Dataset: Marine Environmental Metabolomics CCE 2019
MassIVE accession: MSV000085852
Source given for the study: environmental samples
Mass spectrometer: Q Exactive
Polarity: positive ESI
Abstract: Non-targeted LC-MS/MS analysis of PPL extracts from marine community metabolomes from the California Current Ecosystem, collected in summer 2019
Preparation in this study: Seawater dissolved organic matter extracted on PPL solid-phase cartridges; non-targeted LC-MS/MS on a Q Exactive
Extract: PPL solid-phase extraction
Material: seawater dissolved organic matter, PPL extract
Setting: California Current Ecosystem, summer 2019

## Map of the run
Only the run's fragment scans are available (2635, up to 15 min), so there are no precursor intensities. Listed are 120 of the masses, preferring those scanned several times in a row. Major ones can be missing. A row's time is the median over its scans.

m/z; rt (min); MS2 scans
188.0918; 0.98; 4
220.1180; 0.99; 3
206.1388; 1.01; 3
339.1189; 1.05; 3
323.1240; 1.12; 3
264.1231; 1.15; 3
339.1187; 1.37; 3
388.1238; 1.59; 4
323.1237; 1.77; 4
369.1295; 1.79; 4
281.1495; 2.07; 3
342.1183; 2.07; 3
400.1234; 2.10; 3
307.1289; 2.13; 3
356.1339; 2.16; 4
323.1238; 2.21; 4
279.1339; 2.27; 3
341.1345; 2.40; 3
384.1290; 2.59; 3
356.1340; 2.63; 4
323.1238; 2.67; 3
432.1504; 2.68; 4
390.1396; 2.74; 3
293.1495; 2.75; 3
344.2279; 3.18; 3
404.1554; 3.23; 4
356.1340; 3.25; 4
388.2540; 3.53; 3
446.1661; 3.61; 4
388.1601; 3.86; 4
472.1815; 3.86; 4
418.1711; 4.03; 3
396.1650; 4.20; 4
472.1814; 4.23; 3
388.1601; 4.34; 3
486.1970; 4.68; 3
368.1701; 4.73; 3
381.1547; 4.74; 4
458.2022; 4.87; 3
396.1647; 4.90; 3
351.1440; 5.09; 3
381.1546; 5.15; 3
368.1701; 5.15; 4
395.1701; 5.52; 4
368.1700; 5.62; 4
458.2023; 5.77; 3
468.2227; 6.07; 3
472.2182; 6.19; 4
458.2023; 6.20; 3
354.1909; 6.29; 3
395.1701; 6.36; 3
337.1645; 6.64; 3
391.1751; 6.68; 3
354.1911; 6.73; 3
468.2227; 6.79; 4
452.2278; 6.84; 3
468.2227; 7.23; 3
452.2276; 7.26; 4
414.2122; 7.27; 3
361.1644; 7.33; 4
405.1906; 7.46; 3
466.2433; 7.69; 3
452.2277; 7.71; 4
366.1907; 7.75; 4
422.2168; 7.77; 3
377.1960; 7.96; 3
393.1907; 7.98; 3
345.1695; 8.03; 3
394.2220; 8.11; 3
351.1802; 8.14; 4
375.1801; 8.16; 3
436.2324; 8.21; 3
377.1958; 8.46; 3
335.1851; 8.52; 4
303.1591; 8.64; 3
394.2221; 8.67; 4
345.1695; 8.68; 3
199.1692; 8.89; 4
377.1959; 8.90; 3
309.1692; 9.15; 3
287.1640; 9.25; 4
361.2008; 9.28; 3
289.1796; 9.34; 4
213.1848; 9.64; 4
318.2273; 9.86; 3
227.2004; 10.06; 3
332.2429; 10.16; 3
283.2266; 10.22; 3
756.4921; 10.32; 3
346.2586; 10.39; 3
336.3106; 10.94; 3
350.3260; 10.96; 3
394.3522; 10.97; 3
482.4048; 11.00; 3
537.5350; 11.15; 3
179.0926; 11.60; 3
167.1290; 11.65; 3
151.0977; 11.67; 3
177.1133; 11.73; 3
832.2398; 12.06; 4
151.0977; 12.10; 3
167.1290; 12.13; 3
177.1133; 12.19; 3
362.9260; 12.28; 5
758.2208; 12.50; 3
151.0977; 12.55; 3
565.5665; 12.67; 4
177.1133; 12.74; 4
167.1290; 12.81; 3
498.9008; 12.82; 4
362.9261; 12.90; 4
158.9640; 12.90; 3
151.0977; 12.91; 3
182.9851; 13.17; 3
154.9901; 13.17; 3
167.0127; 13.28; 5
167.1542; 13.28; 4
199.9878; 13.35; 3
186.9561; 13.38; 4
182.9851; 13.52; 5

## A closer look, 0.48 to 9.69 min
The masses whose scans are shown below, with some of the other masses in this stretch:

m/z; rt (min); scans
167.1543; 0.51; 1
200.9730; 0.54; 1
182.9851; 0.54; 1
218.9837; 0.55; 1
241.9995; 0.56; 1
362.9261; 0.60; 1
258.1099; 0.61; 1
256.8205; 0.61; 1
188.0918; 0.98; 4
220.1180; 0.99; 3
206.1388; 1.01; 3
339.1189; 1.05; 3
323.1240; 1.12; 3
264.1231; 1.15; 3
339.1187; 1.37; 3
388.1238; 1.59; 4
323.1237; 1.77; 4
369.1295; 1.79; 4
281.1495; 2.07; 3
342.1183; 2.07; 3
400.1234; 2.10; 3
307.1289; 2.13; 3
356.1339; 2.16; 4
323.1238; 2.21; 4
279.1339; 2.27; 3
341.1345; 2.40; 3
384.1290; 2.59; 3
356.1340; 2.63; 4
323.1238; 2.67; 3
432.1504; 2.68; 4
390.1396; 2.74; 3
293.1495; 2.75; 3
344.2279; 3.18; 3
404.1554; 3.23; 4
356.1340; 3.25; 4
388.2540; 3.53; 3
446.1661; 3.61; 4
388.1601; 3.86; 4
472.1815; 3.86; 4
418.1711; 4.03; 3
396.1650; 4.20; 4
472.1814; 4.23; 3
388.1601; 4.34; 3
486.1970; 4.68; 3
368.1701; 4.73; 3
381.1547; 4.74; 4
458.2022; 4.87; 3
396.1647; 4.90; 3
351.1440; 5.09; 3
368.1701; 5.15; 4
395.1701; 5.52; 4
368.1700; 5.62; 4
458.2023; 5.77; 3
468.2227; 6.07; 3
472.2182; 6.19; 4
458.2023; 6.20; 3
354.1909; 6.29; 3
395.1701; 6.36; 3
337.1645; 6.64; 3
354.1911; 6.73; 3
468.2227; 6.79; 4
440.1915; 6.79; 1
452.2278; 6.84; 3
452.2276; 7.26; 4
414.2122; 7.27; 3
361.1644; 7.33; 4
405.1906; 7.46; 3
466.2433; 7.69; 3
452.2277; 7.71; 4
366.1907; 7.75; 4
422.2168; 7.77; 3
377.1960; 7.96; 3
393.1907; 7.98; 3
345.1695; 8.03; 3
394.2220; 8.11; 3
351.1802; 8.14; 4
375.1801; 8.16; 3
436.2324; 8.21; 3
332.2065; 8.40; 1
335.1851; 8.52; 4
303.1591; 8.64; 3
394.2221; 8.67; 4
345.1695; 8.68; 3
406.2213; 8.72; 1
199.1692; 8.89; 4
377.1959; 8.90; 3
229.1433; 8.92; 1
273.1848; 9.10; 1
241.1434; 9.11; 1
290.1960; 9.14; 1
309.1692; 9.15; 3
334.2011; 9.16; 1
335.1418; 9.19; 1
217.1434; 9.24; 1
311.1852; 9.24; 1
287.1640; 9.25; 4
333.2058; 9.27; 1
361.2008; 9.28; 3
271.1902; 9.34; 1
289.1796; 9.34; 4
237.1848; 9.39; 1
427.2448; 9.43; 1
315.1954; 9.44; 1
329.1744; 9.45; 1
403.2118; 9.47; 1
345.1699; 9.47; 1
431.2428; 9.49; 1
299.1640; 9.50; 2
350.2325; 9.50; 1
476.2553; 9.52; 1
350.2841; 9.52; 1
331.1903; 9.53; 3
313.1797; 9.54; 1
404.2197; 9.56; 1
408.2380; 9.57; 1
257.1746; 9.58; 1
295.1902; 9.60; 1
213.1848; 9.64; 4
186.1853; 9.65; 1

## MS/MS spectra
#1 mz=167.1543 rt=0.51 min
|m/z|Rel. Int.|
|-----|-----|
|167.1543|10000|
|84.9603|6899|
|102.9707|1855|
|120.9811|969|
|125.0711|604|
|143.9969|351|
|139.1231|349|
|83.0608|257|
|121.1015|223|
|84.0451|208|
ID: Reads as inorganic or metal-containing ion. A better scan would help confirm this.

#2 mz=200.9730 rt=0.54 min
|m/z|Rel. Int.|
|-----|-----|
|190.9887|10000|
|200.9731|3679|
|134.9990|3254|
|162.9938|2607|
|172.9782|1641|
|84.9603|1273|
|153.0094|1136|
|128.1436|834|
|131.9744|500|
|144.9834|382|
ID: Probably not a sample metabolite as such: calcium adduct ion, CaC8H3NO3+.

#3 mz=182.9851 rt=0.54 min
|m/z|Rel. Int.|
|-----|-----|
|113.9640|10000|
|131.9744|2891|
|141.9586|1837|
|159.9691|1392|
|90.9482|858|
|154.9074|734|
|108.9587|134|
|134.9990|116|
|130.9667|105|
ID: Reads as inorganic or metal-containing ion.

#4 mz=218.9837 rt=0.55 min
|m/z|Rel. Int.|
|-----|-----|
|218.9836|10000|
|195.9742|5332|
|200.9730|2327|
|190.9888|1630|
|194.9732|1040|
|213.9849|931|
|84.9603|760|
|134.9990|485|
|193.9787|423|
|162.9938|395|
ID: Reads as inorganic or metal-containing ion.

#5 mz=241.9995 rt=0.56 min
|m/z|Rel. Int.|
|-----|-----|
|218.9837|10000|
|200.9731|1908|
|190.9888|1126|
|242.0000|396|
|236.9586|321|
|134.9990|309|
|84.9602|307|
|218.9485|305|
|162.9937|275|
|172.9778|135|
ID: Reads as inorganic or metal-containing ion.

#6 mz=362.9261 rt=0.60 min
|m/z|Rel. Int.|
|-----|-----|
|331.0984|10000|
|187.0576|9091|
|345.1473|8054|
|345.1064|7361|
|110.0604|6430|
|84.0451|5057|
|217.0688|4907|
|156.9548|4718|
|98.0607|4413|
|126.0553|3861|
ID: Reads as salt cluster ion. A better scan would help confirm this.

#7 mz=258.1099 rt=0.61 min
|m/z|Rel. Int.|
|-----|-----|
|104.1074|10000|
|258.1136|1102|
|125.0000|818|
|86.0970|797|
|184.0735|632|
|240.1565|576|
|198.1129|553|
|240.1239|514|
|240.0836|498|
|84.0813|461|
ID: Best ion formula, uncertain: C8H21NO6P+.
Peak assignments:
- m/z 84.0813 C5H10N+
- m/z 86.0970 C5H12N+
- m/z 104.1074 C5H14NO+
- m/z 125.0000 C2H6O4P+
- m/z 184.0735 C5H15NO4P+ (loss of C3H6O2)
- m/z 258.1136 C8H21NO6P+ precursor

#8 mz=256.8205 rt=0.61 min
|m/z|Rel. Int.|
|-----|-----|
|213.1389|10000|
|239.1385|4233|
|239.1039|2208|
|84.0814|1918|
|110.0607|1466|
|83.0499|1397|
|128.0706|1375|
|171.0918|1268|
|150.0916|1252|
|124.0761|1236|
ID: Reads as inorganic or metal-containing ion. A better scan would help confirm this.

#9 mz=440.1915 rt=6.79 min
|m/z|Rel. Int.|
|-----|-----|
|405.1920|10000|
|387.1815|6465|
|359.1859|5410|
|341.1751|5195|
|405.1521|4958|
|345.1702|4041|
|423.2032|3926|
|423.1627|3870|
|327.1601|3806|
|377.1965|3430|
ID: Composition C21H30NO9+; not identified further. A better scan would help confirm this.

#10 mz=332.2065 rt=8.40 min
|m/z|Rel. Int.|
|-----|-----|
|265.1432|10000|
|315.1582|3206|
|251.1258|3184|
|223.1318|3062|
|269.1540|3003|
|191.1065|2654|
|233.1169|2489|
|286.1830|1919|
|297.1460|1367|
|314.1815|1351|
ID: Best ion formula, uncertain: C16H30NO6+.

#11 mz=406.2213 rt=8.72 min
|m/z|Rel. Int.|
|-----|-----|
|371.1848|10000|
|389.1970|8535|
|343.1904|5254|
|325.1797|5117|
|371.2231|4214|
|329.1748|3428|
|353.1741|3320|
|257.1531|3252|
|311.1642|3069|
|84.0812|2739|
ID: Composition C22H32NO6+; not identified further.
Peak assignments:
- m/z 311.1642 C20H23O3+
- m/z 329.1748 C20H25O4+ (loss of C2H7NO2)
- m/z 343.1904 C21H27O4+ (loss of CH5NO2)
- m/z 389.1970 C22H29O6+ (loss of NH3)

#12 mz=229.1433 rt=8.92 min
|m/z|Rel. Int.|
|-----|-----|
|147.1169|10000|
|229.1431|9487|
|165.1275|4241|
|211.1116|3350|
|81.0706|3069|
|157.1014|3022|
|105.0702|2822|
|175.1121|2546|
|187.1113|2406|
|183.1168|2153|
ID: Probably FA 12:2;O2, C12H20O4, as [M+H]+.
Peak assignments:
- m/z 81.0706 C6H9+
- m/z 105.0702 C8H9+
- m/z 147.1169 C11H15+
- m/z 165.1275 C11H17O+ (loss of CH2O2 + H2O)
- m/z 175.1121 C12H15O+ (loss of 3 H2O)
- m/z 229.1431 C12H21O4+ precursor

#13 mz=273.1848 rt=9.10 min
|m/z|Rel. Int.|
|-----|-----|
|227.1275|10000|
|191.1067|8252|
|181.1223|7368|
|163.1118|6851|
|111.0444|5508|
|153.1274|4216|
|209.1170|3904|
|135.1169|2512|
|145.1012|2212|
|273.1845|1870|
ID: Composition C18H25O2+; not identified further.
Peak assignments:
- m/z 111.0444 C6H7O2+
- m/z 135.1169 C10H15+
- m/z 153.1274 C10H17O+
- m/z 163.1118 C11H15O+
- m/z 181.1223 C11H17O2+ (loss of C7H8)
- m/z 191.1067 C12H15O2+ (loss of C6H10)
- m/z 273.1845 C18H25O2+ precursor

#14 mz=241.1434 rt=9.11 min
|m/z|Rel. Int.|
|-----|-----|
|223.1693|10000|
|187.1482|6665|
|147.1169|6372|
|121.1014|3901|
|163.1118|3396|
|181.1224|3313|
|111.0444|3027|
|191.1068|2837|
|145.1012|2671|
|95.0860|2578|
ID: Composition C13H21O4+; not identified further.
Peak assignments:
- m/z 95.0860 C7H11+
- m/z 111.0444 C6H7O2+
- m/z 121.1014 C9H13+
- m/z 147.1169 C11H15+ (loss of C2H6O4)
- m/z 163.1118 C11H15O+ (loss of C2H6O3)
- m/z 181.1224 C11H17O2+ (loss of C2H4O2)
- m/z 191.1068 C12H15O2+

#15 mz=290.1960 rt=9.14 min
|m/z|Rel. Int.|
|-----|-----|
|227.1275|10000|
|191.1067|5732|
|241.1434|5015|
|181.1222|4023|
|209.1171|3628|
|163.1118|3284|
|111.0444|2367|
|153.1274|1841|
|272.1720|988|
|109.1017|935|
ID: Ion C14H28NO5+, likely [M+NH4]+ of C14H24O5; structure open.
Peak assignments:
- m/z 109.1017 C8H13+
- m/z 111.0444 C6H7O2+
- m/z 153.1274 C10H17O+
- m/z 163.1118 C11H15O+
- m/z 181.1222 C11H17O2+
- m/z 191.1067 C12H15O2+
- m/z 209.1171 C12H17O3+
- m/z 241.1434 C13H21O4+

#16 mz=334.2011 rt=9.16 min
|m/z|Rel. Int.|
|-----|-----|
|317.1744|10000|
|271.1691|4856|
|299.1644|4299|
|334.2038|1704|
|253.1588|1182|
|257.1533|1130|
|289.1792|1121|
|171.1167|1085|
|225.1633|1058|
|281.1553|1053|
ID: Ion C19H28NO4+, likely [M+NH4]+ of C19H24O4; structure open.

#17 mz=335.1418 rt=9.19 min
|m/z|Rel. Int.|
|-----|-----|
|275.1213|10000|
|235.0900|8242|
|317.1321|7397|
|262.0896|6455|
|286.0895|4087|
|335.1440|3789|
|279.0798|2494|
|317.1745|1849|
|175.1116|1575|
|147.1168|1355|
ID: Neutral losses: H2O to 317.1321, C4H8 to 279.0798, C2H4O2 to 275.1213. Low-mass fragments fit 147.1168 C11H15+. No confident formula. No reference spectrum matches.

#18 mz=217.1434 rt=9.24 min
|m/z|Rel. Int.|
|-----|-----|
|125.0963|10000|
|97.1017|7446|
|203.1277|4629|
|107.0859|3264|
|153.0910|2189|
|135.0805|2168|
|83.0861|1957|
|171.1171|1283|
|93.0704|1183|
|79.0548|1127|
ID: Likely Dimethyl azelate, COC(=O)CCCCCCCC(=O)OC (C11H20O4, [M+H]+). Class: Fatty Acyls.
Peak assignments:
- m/z 79.0548 C6H7+
- m/z 83.0861 C6H11+
- m/z 93.0704 C7H9+
- m/z 97.1017 C7H13+
- m/z 107.0859 C8H11+
- m/z 125.0963 C8H13O+ (loss of C3H8O3)
- m/z 135.0805 C9H11O+
- m/z 153.0910 C9H13O2+
- m/z 203.1277 C10H19O4+ (loss of CH2)
Possible structures for C11H20O4 [M+H]+ (probability):
- 70% Dimethyl azelate, COC(=O)CCCCCCCC(=O)OC
- 4% 10-Methoxy-10-oxodecanoic acid, COC(=O)CCCCCCCCC(=O)O
- 26% other

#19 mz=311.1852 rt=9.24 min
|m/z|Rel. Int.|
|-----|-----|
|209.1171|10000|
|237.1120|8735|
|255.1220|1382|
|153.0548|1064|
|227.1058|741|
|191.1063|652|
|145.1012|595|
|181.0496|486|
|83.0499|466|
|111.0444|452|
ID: Ion C17H27O5+, likely [M+H]+ of C17H26O5; structure open.
Peak assignments:
- m/z 83.0499 C5H7O+
- m/z 111.0444 C6H7O2+
- m/z 153.0548 C8H9O3+
- m/z 181.0496 C9H9O4+
- m/z 209.1171 C12H17O3+

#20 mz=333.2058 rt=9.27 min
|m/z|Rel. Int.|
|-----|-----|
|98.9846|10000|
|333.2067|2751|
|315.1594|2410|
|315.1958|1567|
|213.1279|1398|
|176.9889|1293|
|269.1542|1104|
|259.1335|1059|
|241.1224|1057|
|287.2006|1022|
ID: Composition C20H29O4+; not identified further.

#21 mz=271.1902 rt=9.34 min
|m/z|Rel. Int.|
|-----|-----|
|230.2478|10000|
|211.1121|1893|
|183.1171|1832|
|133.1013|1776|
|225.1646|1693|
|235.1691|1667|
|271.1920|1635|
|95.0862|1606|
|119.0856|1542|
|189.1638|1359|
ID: Composition C15H27O4+; not identified further.

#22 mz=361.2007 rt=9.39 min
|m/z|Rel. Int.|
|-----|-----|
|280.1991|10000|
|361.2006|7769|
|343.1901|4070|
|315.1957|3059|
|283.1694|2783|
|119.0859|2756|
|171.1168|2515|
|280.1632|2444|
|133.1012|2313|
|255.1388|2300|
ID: Composition C21H29O5+; not identified further.
Peak assignments:
- m/z 119.0859 C9H11+
- m/z 133.1012 C10H13+
- m/z 171.1168 C13H15+
- m/z 255.1388 C17H19O2+
- m/z 283.1694 C19H23O2+ (loss of C2H6O3)
- m/z 315.1957 C20H27O3+ (loss of CH2O2)
- m/z 361.2006 C21H29O5+ precursor

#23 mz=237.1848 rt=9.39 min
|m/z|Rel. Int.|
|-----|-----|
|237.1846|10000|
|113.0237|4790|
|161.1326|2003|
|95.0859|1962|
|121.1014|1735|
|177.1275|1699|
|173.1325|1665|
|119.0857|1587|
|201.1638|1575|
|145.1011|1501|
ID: Composition C15H25O2+; not identified further.
Peak assignments:
- m/z 95.0859 C7H11+
- m/z 119.0857 C9H11+
- m/z 121.1014 C9H13+
- m/z 161.1326 C12H17+ (loss of C3H8O2)
- m/z 173.1325 C13H17+
- m/z 177.1275 C12H17O+ (loss of C3H8O)
- m/z 201.1638 C15H21+ (loss of 2 H2O)
- m/z 237.1846 C15H25O2+ precursor

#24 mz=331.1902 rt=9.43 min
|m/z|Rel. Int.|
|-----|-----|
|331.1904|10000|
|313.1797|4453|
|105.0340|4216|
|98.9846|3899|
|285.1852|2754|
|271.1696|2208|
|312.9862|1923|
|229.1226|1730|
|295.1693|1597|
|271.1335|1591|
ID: Composition C20H27O4+; not identified further.
Peak assignments:
- m/z 105.0340 C7H5O+
- m/z 229.1226 C15H17O2+
- m/z 271.1335 C17H19O3+ (loss of C3H8O)
- m/z 271.1696 C18H23O2+ (loss of C2H4O2)
- m/z 285.1852 C19H25O2+ (loss of CH2O2)
- m/z 295.1693 C20H23O2+ (loss of 2 H2O)
- m/z 331.1904 C20H27O4+ precursor

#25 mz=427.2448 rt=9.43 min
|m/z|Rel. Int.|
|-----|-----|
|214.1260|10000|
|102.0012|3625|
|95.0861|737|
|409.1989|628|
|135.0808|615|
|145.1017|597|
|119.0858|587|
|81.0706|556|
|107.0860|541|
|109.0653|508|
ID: Tentatively Octhilinone, CCCCCCCCn1sccc1=O (C11H19NOS, [2M+H]+). Another ion of the same compound would help confirm this.
Peak assignments:
- m/z 81.0706 C6H9+
- m/z 95.0861 C7H11+
- m/z 102.0012 C3H4NOS+
- m/z 107.0860 C8H11+
- m/z 109.0653 C7H9O+
- m/z 119.0858 C9H11+
- m/z 135.0808 C9H11O+
- m/z 214.1260 C11H20NOS+

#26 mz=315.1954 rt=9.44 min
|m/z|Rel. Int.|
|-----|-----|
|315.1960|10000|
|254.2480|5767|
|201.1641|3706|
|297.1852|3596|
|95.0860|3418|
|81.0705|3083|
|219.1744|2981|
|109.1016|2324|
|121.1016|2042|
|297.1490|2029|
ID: Composition C20H27O3+; not identified further.
Peak assignments:
- m/z 81.0705 C6H9+
- m/z 95.0860 C7H11+
- m/z 109.1016 C8H13+
- m/z 121.1016 C9H13+
- m/z 201.1641 C15H21+
- m/z 219.1744 C15H23O+ (loss of C5H4O2)
- m/z 297.1852 C20H25O2+ (loss of H2O)
- m/z 315.1960 C20H27O3+ precursor

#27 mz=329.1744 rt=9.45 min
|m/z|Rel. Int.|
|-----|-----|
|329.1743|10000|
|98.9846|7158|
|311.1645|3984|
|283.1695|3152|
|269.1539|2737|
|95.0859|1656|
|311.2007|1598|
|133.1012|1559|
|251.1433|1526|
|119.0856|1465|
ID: Composition C20H25O4+; not identified further.
Peak assignments:
- m/z 95.0859 C7H11+
- m/z 119.0856 C9H11+
- m/z 133.1012 C10H13+
- m/z 251.1433 C18H19O+ (loss of C2H6O3)
- m/z 269.1539 C18H21O2+ (loss of C2H4O2)
- m/z 283.1695 C19H23O2+ (loss of CH2O2)
- m/z 311.1645 C20H23O3+ (loss of H2O)
- m/z 329.1743 C20H25O4+ precursor

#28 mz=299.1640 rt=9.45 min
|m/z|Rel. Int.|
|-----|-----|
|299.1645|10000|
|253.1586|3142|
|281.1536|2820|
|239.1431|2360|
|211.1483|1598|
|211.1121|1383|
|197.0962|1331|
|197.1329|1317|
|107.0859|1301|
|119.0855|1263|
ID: Composition C19H23O3+; not identified further.
Peak assignments:
- m/z 107.0859 C8H11+
- m/z 119.0855 C9H11+
- m/z 197.0962 C14H13O+
- m/z 197.1329 C15H17+
- m/z 211.1121 C15H15O+ (loss of C4H8O2)
- m/z 211.1483 C16H19+ (loss of C3H4O3)
- m/z 239.1431 C17H19O+ (loss of C2H4O2)
- m/z 281.1536 C19H21O2+ (loss of H2O)
- m/z 299.1645 C19H23O3+ precursor

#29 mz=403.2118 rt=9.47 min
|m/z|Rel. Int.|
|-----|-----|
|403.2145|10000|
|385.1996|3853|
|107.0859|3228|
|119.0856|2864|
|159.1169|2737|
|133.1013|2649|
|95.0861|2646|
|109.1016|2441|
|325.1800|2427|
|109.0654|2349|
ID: Best ion formula, uncertain: C23H31O6+.
Peak assignments:
- m/z 95.0861 C7H11+
- m/z 107.0859 C8H11+
- m/z 109.0654 C7H9O+
- m/z 109.1016 C8H13+
- m/z 119.0856 C9H11+
- m/z 133.1013 C10H13+
- m/z 159.1169 C12H15+
- m/z 325.1800 C21H25O3+ (loss of C2H6O3)
- m/z 403.2145 C23H31O6+ precursor

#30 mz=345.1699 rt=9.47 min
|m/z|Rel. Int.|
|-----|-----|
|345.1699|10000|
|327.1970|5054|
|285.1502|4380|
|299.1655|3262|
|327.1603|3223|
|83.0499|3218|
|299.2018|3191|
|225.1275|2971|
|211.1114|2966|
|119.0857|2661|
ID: Composition C20H25O5+; not identified further.
Peak assignments:
- m/z 83.0499 C5H7O+
- m/z 119.0857 C9H11+
- m/z 225.1275 C16H17O+
- m/z 285.1502 C18H21O3+ (loss of C2H4O2)
- m/z 299.1655 C19H23O3+ (loss of CH2O2)
- m/z 327.1603 C20H23O4+ (loss of H2O)
- m/z 345.1699 C20H25O5+ precursor

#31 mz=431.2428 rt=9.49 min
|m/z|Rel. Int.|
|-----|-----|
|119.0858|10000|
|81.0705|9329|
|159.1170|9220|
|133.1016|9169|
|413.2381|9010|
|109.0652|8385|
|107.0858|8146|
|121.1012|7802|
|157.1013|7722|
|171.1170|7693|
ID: Ion C25H35O6+, likely [M+H]+ of C25H34O6; structure open.
Peak assignments:
- m/z 81.0705 C6H9+
- m/z 107.0858 C8H11+
- m/z 109.0652 C7H9O+
- m/z 119.0858 C9H11+
- m/z 121.1012 C9H13+
- m/z 133.1016 C10H13+
- m/z 159.1170 C12H15+
- m/z 171.1170 C13H15+

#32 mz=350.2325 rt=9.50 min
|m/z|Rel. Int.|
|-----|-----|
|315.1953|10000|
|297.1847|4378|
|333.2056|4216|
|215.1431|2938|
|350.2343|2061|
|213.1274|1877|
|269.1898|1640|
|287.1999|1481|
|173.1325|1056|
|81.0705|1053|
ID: Ion C20H32NO4+, likely [M+NH4]+ of C20H28O4; structure open.

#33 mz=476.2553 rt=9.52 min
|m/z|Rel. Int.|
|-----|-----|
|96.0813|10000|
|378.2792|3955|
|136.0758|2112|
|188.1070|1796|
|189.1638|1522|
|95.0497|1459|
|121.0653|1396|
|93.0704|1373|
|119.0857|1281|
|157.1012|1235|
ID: Neutral losses: H3PO4 to 378.2792. Low-mass fragments fit 121.0653 C8H9O+, 119.0857 C9H11+, 96.0813 C6H10N+, 95.0497 C6H7O+, 93.0704 C7H9+. Tentative formulas, best first: C26H39NO5P+ 0.25. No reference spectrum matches.

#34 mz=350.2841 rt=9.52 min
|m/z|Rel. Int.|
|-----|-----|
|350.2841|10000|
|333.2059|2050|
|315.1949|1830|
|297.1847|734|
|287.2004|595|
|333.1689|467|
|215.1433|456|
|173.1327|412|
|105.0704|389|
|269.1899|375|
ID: Low-mass fragments fit 173.1327 C13H17+, 105.0704 C8H9+. No confident formula. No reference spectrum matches.

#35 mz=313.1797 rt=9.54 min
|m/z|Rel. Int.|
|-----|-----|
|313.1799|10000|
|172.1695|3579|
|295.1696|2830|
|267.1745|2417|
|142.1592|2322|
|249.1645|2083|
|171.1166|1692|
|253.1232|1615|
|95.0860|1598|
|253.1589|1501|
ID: Composition C20H25O3+; not identified further.
Peak assignments:
- m/z 95.0860 C7H11+
- m/z 171.1166 C13H15+
- m/z 249.1645 C19H21+ (loss of CH2O2 + H2O)
- m/z 253.1232 C17H17O2+ (loss of C3H8O)
- m/z 253.1589 C18H21O+ (loss of C2H4O2)
- m/z 267.1745 C19H23O+ (loss of CH2O2)
- m/z 295.1696 C20H23O2+ (loss of H2O)
- m/z 313.1799 C20H25O3+ precursor

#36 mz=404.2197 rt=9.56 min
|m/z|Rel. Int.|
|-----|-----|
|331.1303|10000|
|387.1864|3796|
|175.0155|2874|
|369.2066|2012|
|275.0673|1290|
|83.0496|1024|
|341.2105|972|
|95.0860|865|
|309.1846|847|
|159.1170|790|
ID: Best ion formula, uncertain: C21H35KNO4+. Another ion of the same compound would help confirm this.

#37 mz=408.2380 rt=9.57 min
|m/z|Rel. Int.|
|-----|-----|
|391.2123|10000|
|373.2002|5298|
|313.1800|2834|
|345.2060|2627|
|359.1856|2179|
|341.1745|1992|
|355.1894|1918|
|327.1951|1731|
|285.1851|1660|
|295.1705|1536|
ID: [M+NH4]+ of C22H30O6; a weak lead is COc1c(C(C)C)c(O)c(O)c2c1C(OC)C1OC(=O)C23CCCC(C)(C)C13 or something close to it.
Peak assignments:
- m/z 285.1851 C19H25O2+
- m/z 295.1705 C20H23O2+
- m/z 313.1800 C20H25O3+
- m/z 345.2060 C21H29O4+ (loss of CH5NO2)
- m/z 359.1856 C21H27O5+
- m/z 391.2123 C22H31O6+ (loss of NH3)

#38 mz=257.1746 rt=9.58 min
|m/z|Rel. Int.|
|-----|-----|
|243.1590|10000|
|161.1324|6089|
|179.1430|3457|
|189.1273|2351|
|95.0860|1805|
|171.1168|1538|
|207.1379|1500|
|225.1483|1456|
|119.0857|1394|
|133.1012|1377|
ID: A weak lead: FA 13:2;O2 methyl ester, C14H24O4, [M+H]+.
Peak assignments:
- m/z 95.0860 C7H11+
- m/z 119.0857 C9H11+
- m/z 133.1012 C10H13+
- m/z 161.1324 C12H17+
- m/z 171.1168 C13H15+
- m/z 179.1430 C12H19O+ (loss of C2H6O3)
- m/z 189.1273 C13H17O+
- m/z 207.1379 C13H19O2+
- m/z 243.1590 C13H23O4+ (loss of CH2)

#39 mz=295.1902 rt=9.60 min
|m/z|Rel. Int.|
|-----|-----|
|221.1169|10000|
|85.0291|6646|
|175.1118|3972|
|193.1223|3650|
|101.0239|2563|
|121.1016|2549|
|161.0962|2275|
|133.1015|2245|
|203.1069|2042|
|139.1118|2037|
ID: Ion C17H27O4+, likely [M+H]+ of C17H26O4; structure open.
Peak assignments:
- m/z 85.0291 C4H5O2+
- m/z 101.0239 C4H5O3+
- m/z 121.1016 C9H13+
- m/z 133.1015 C10H13+
- m/z 139.1118 C9H15O+
- m/z 161.0962 C11H13O+
- m/z 175.1118 C12H15O+
- m/z 193.1223 C12H17O2+

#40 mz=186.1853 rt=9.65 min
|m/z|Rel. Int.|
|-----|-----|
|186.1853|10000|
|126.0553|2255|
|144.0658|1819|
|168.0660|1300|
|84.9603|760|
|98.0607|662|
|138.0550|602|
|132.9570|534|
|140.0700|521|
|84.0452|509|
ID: Best ion formula, uncertain: C11H24NO+. A better scan would help confirm this.

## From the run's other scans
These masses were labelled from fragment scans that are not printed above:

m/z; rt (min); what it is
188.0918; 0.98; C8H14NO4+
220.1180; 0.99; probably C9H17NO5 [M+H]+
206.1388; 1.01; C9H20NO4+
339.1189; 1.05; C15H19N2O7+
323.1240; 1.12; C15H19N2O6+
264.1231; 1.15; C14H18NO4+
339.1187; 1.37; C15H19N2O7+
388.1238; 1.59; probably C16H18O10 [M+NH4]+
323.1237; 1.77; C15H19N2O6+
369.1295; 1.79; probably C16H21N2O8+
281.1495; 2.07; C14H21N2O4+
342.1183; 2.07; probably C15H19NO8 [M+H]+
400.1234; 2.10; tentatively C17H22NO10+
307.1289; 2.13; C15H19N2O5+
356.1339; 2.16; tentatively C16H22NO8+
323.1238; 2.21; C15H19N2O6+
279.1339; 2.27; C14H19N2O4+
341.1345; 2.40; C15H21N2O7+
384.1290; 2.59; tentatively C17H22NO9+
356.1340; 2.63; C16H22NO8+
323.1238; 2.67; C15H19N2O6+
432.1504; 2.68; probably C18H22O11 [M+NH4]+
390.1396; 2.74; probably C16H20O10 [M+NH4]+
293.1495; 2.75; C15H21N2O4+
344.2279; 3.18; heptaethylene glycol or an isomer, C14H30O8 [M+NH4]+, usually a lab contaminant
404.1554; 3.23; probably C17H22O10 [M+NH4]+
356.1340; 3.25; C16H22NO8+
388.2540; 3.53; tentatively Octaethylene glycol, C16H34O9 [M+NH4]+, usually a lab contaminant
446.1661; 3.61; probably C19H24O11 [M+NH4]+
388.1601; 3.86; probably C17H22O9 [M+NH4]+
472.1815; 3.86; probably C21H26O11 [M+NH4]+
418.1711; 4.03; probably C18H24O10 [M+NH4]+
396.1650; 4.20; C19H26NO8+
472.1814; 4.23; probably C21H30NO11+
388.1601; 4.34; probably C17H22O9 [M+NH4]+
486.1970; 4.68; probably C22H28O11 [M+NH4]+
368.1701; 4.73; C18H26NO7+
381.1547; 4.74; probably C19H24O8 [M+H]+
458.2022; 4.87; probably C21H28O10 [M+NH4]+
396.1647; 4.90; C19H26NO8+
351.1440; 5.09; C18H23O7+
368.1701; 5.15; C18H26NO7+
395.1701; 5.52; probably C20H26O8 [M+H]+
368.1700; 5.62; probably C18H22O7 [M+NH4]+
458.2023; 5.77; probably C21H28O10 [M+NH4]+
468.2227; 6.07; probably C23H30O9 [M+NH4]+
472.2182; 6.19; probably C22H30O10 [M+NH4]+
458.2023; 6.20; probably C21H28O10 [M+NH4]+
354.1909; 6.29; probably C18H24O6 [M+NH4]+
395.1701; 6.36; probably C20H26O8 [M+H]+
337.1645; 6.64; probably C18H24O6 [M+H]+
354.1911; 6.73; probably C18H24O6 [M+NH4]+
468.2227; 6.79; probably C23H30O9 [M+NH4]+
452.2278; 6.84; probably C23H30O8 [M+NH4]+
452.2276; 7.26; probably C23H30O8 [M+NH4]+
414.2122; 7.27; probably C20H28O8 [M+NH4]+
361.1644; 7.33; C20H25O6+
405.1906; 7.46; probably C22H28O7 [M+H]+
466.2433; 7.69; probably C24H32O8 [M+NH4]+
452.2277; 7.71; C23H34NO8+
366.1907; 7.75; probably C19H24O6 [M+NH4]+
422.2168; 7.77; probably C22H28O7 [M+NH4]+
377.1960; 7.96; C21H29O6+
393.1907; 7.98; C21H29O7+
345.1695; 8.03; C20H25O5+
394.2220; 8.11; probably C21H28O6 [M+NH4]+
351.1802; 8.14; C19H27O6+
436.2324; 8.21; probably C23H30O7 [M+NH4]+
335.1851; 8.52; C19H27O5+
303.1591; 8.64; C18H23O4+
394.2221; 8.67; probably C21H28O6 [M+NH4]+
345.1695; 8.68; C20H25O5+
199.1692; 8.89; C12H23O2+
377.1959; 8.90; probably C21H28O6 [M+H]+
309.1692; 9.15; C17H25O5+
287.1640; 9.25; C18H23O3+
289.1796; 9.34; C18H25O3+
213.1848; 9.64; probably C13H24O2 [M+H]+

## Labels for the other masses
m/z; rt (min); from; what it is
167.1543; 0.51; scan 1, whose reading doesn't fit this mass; unassigned
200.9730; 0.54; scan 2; probably a calcium adduct ion
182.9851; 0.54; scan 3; probably an inorganic or metal-containing ion
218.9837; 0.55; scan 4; probably an inorganic or metal-containing ion
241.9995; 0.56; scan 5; probably an inorganic or metal-containing ion
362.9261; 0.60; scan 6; probably a salt cluster ion
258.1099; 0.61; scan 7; tentatively C8H21NO6P+
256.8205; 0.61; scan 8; probably an inorganic or metal-containing ion
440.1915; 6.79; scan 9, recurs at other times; probably C21H30NO9+ (perhaps background, or a peak's tail)
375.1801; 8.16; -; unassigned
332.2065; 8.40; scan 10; tentatively C16H30NO6+
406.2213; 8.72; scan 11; C22H32NO6+
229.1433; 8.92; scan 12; likely FA 12:2;O2, C12H20O4 [M+H]+
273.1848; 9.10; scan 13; C18H25O2+
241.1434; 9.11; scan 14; C13H21O4+
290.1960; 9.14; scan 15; probably C14H24O5 [M+NH4]+
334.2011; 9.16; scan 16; probably C19H24O4 [M+NH4]+
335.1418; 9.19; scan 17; unassigned
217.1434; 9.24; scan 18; likely Dimethyl azelate, C11H20O4 [M+H]+
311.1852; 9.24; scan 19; probably C17H26O5 [M+H]+
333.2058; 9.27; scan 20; probably C20H29O4+
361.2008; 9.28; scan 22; C21H29O5+
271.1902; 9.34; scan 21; probably C15H27O4+
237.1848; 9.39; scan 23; C15H25O2+
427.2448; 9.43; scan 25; tentatively Octhilinone, C11H19NOS [2M+H]+, usually a lab contaminant
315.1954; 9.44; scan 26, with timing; probably [M+H-H2O]+ of the molecule that gives 350.2325 (C20H28O4)
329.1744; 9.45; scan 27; C20H25O4+
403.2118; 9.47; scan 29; tentatively C23H31O6+
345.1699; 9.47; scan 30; C20H25O5+
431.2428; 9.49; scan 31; probably C25H34O6 [M+H]+
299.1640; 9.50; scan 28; C19H23O3+
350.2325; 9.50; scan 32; probably C20H28O4 [M+NH4]+
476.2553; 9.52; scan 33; unassigned
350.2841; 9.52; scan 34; unassigned
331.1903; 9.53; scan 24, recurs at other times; C20H27O4+ (perhaps background, or a peak's tail)
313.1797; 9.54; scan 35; C20H25O3+
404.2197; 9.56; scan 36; tentatively C21H35KNO4+
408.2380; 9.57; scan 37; tentatively COc1c(C(C)C)c(O)c(O)c2c1C(OC)C1OC(=O)C23CCCC(C)(C)C13 or an isomer, C22H30O6 [M+NH4]+
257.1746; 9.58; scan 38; tentatively FA 13:2;O2 methyl ester, C14H24O4 [M+H]+
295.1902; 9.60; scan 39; probably C17H26O4 [M+H]+
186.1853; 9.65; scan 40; tentatively C11H24NO+

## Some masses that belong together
- At 9.50 min, 2 masses probably come from one molecule, C20H28O4: 350.2325 [M+NH4]+ and 315.1954 [M+H-H2O]+.